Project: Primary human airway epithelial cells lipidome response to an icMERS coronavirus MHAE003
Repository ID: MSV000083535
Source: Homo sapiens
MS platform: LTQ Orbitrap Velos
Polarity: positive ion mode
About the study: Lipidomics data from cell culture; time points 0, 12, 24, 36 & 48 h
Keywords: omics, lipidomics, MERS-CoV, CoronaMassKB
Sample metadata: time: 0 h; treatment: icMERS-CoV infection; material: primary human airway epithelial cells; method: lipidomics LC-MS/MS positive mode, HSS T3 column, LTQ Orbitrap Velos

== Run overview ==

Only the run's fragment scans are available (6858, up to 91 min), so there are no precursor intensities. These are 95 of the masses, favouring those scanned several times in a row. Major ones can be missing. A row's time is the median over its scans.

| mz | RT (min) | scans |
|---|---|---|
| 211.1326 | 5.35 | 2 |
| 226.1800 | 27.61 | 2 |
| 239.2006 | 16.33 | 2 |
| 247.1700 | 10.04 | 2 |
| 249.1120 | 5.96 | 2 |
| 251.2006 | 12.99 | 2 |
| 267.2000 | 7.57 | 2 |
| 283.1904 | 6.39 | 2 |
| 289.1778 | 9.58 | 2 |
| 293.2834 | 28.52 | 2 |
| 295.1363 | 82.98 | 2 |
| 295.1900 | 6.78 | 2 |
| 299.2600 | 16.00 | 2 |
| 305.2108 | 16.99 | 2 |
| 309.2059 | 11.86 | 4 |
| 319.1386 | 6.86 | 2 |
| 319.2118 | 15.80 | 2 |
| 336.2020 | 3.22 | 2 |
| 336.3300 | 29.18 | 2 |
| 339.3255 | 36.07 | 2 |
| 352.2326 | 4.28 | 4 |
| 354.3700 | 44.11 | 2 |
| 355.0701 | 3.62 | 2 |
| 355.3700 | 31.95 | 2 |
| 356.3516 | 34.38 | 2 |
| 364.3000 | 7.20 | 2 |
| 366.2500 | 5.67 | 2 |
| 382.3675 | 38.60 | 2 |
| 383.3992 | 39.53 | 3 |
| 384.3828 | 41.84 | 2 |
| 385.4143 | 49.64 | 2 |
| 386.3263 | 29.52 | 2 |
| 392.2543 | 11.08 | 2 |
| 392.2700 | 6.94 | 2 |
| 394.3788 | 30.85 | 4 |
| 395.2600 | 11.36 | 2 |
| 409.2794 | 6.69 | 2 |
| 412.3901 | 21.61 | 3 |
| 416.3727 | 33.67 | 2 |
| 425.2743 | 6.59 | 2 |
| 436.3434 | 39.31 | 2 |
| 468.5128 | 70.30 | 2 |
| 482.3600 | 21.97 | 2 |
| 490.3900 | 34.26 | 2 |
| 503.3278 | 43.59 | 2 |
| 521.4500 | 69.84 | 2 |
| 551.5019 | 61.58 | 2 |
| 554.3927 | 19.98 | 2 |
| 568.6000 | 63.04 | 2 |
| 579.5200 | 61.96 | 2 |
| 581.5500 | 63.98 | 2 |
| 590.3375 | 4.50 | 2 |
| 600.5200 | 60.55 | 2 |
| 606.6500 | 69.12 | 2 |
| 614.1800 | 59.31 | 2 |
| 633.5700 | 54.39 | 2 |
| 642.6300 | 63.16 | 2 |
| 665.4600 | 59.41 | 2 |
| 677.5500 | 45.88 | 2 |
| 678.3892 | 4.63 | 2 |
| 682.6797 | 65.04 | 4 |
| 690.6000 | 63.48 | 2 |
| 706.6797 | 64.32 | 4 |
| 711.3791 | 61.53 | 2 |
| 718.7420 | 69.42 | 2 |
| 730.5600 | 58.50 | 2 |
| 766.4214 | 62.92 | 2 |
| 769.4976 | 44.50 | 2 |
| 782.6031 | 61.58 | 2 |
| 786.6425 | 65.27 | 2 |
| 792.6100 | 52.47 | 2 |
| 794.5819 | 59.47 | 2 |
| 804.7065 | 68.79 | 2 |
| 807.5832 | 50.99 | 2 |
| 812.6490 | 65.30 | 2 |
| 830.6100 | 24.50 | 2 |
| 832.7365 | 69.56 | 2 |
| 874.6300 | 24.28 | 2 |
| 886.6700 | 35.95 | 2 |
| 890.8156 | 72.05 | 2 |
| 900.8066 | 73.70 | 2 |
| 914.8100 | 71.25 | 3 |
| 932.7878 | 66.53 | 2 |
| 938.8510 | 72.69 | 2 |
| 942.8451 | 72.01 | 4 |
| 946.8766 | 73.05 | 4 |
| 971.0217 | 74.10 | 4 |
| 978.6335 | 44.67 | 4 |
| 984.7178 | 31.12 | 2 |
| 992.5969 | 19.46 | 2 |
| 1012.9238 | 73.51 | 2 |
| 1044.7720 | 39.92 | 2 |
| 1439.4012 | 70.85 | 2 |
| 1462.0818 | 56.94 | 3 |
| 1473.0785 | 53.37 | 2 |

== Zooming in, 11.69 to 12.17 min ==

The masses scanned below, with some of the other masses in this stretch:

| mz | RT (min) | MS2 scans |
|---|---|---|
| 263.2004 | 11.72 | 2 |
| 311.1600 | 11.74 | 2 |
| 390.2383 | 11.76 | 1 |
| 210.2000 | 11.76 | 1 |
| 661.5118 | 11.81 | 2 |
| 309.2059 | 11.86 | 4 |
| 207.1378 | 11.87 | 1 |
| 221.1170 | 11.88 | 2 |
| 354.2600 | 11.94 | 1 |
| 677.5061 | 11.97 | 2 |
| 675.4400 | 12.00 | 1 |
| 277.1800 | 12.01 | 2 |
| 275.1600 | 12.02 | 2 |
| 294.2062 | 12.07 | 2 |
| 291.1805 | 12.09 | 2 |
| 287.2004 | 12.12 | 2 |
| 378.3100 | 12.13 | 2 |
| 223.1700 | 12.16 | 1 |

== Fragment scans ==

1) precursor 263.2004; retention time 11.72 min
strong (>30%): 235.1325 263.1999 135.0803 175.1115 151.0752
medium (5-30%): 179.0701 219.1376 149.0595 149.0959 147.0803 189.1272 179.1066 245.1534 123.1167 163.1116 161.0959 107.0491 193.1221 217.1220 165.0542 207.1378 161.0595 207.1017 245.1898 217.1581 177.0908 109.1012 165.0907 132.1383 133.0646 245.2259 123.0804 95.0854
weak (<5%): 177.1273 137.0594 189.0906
Best ion formula, uncertain: C17H27O2+. Estimated probability 0.89.
Annotated peaks: 263.1999: C17H27O2+ precursor | 245.1898: C17H25O+ (loss of H2O) | 219.1376: C14H19O2+ (loss of C3H8) | 217.1581: C15H21O+ (loss of C2H6O) | 207.1378: C13H19O2+ (loss of C4H8) | 193.1221: C12H17O2+ (loss of C5H10) | 189.1272: C13H17O+ (loss of C4H10O) | 179.1066: C11H15O2+ (loss of C6H12) | 177.1273: C12H17O+ (loss of C5H10O) | 177.0908: C11H13O2+ (loss of C6H14) | 175.1115: C12H15O+ (loss of C5H12O) | 165.0907: C10H13O2+ (loss of C7H14) | 163.1116: C11H15O+ (loss of C6H12O) | 161.0959: C11H13O+ (loss of C6H14O) | 151.0752: C9H11O2+ (loss of C8H16) | 149.0959: C10H13O+ (loss of C7H14O) | 149.0595: C9H9O2+ (loss of C8H18) | 147.0803: C10H11O+ (loss of C7H16O) | 137.0594: C8H9O2+ (loss of C9H18) | 135.0803: C9H11O+ (loss of C8H16O) | 133.0646: C9H9O+ (loss of C8H18O) | 123.1167: C9H15+ (loss of C8H12O2) | 123.0804: C8H11O+ (loss of C9H16O) | 109.1012: C8H13+ (loss of C9H14O2) | 107.0491: C7H7O+ (loss of C10H20O) | 95.0854: C7H11+ (loss of C10H16O2)

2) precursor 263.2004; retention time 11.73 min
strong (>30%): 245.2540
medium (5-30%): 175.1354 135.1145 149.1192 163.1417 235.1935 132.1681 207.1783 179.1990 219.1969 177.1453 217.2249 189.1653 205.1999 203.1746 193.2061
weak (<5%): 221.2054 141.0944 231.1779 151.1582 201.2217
Best ion formula, uncertain: C17H27O2+. This scan alone may not settle the call. Much of the strong signal is not assigned to this ion.

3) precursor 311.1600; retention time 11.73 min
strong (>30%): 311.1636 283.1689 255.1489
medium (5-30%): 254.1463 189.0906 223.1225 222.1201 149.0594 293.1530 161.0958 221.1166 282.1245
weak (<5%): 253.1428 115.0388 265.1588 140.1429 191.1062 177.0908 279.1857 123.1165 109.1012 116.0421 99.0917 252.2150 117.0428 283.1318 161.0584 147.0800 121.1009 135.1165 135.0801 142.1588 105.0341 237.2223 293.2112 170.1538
Small ions: 140.1429 C9H18N+, 123.1165 C9H15+, 115.0388 C5H7O3+, 109.1012 C8H13+, 99.0917 C5H11N2+.

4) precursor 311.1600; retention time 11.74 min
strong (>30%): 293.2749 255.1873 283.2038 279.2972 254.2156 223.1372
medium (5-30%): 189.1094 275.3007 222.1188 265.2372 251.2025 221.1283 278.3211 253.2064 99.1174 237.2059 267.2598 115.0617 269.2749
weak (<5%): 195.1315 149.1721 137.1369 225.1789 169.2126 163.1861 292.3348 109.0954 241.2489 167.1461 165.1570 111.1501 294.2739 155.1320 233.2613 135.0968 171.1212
Best ion formula, uncertain: C18H24NaO3+. This ion alone may not settle the call. Much of the strong signal is not assigned to this ion.

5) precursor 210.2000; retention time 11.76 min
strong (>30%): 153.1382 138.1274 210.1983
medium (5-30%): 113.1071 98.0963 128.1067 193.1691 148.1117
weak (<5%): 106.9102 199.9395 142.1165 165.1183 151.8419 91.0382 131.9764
Unknown.

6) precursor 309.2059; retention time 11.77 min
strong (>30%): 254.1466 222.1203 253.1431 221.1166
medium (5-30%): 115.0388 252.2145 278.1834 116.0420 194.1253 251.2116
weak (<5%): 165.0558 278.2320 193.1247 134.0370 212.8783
Composition C18H29O4+; not identified further. This scan alone may not settle the call. Much of the strong signal is not assigned to this ion.

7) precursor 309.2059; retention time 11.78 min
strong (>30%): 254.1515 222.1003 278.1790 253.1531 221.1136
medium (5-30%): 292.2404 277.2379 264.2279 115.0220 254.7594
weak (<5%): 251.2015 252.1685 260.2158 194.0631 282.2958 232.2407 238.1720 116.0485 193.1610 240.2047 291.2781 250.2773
Composition C18H29O4+; not identified further. This scan alone may not settle the call. Much of the strong signal is not assigned to this ion.

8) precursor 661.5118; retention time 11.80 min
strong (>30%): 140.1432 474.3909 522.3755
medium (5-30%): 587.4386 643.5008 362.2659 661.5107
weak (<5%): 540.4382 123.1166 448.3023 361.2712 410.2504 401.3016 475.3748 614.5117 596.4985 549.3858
Likely inorganic or metal-containing ion. This scan alone may not settle the call. Estimated probability 0.77.

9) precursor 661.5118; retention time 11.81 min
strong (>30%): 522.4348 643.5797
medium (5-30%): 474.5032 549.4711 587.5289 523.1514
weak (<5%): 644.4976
Likely inorganic or metal-containing ion. This scan alone may not settle the call. Estimated probability 0.77.

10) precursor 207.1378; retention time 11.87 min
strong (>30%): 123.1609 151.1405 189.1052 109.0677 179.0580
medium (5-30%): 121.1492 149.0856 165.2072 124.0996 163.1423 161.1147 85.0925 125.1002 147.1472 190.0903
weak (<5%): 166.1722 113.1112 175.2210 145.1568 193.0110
Best ion formula, uncertain: C13H19O2+. This scan alone may not settle the call. Much of the strong signal is not assigned to this ion.

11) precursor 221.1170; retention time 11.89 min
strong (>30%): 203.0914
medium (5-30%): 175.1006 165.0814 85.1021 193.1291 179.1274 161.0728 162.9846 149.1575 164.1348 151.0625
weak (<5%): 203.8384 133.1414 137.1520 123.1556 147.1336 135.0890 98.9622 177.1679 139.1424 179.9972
Composition C13H17O3+; not identified further. This scan alone may not settle the call. Much of the strong signal is not assigned to this ion.

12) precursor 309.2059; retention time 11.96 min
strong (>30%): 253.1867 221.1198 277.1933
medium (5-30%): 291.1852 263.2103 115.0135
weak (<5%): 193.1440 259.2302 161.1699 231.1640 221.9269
Composition C18H29O4+; not identified further. This scan alone may not settle the call. Much of the strong signal is not assigned to this ion.

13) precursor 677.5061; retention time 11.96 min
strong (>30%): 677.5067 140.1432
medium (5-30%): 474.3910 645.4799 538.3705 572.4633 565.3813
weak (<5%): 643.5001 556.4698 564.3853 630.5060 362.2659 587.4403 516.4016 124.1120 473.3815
Precursor loses CH4O to 645.4799. Small ions: 140.1432 C9H18N+.

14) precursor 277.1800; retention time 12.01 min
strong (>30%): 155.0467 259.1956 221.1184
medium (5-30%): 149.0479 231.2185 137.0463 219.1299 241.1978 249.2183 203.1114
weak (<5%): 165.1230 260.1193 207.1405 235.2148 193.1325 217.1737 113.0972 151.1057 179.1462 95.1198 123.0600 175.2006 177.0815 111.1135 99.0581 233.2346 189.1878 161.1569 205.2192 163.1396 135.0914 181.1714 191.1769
Composition C17H25O3+; not identified further. This scan alone may not settle the call. Much of the strong signal is not assigned to this ion.

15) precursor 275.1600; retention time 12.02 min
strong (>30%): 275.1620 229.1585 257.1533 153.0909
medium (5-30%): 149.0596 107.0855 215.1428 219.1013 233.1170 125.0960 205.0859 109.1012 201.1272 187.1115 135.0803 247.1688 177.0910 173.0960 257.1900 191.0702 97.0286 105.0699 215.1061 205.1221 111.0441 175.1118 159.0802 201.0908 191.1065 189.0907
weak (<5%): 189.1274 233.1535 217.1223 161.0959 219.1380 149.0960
Small ions: 111.0441 C6H7O2+, 109.1012 C8H13+, 107.0855 C8H11+, 105.0699 C8H9+, 97.0286 C5H5O2+.

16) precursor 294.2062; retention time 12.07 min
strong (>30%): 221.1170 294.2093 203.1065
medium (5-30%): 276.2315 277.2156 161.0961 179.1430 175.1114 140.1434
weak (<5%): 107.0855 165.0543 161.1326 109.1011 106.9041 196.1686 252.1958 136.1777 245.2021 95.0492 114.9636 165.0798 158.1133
Likely formula C17H24O3 ([M+NH4]+, ion C17H28NO3+). Estimated probability 0.79. Class: Benzene and substituted derivatives.
Annotated peaks: 294.2093: C17H28NO3+ precursor | 221.1170: C13H17O3+ (loss of C4H11N) | 179.1430: C12H19O+ (loss of C5H9NO2) | 175.1114: C12H15O+ (loss of C5H13NO2) | 165.0543: C9H9O3+ (loss of C8H19N) | 161.0961: C11H13O+ (loss of C6H15NO2) | 107.0855: C8H11+ (loss of C9H17NO3)

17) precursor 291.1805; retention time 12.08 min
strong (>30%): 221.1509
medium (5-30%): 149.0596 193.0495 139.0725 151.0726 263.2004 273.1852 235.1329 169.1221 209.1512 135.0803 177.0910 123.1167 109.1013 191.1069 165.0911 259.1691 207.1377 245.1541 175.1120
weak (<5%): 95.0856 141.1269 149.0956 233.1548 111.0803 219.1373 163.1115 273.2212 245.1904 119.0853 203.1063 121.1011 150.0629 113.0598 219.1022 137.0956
Small ions: 123.1167 C9H15+, 109.1013 C8H13+.

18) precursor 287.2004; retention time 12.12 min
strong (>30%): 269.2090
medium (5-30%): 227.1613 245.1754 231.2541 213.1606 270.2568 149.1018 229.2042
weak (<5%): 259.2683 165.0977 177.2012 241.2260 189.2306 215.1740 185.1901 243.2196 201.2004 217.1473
Composition C19H27O2+; not identified further. This scan alone may not settle the call. Much of the strong signal is not assigned to this ion.

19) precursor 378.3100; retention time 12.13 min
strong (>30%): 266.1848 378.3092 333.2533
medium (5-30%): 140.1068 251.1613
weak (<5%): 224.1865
Precursor loses C2H7N to 333.2533. Formula candidates: C22H40N3O2+, score 0.63. The first would be C22H39N3O2 as [M+H]+. Assuming C22H40N3O2+: fragments: 333.2533 C20H33N2O2+, 266.1848 C14H24N3O2+, 140.1068 C8H14NO+.

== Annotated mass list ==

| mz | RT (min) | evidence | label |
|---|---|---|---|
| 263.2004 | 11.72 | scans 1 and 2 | tentatively C17H27O2+ |
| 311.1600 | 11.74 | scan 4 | tentatively C18H24NaO3+ (the spectrum may be mixed) |
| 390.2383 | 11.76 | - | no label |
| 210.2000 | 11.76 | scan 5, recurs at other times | no label (perhaps background, or a peak's tail) |
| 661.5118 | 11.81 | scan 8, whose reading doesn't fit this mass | no label |
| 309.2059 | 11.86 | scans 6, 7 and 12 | probably C18H29O4+ (the spectrum may be mixed) |
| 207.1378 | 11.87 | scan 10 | tentatively C13H19O2+ (the spectrum may be mixed) |
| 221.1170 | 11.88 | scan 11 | probably C13H17O3+ (the spectrum may be mixed) |
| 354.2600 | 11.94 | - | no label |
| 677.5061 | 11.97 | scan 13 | no label |
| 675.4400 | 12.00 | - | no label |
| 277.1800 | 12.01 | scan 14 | probably C17H25O3+ (the spectrum may be mixed) |
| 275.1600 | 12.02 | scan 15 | no label |
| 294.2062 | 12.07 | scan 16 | probably C17H24O3 [M+NH4]+ |
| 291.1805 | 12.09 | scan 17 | no label |
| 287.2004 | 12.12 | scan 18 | probably C19H27O2+ (the spectrum may be mixed) |
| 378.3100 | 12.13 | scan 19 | no label |
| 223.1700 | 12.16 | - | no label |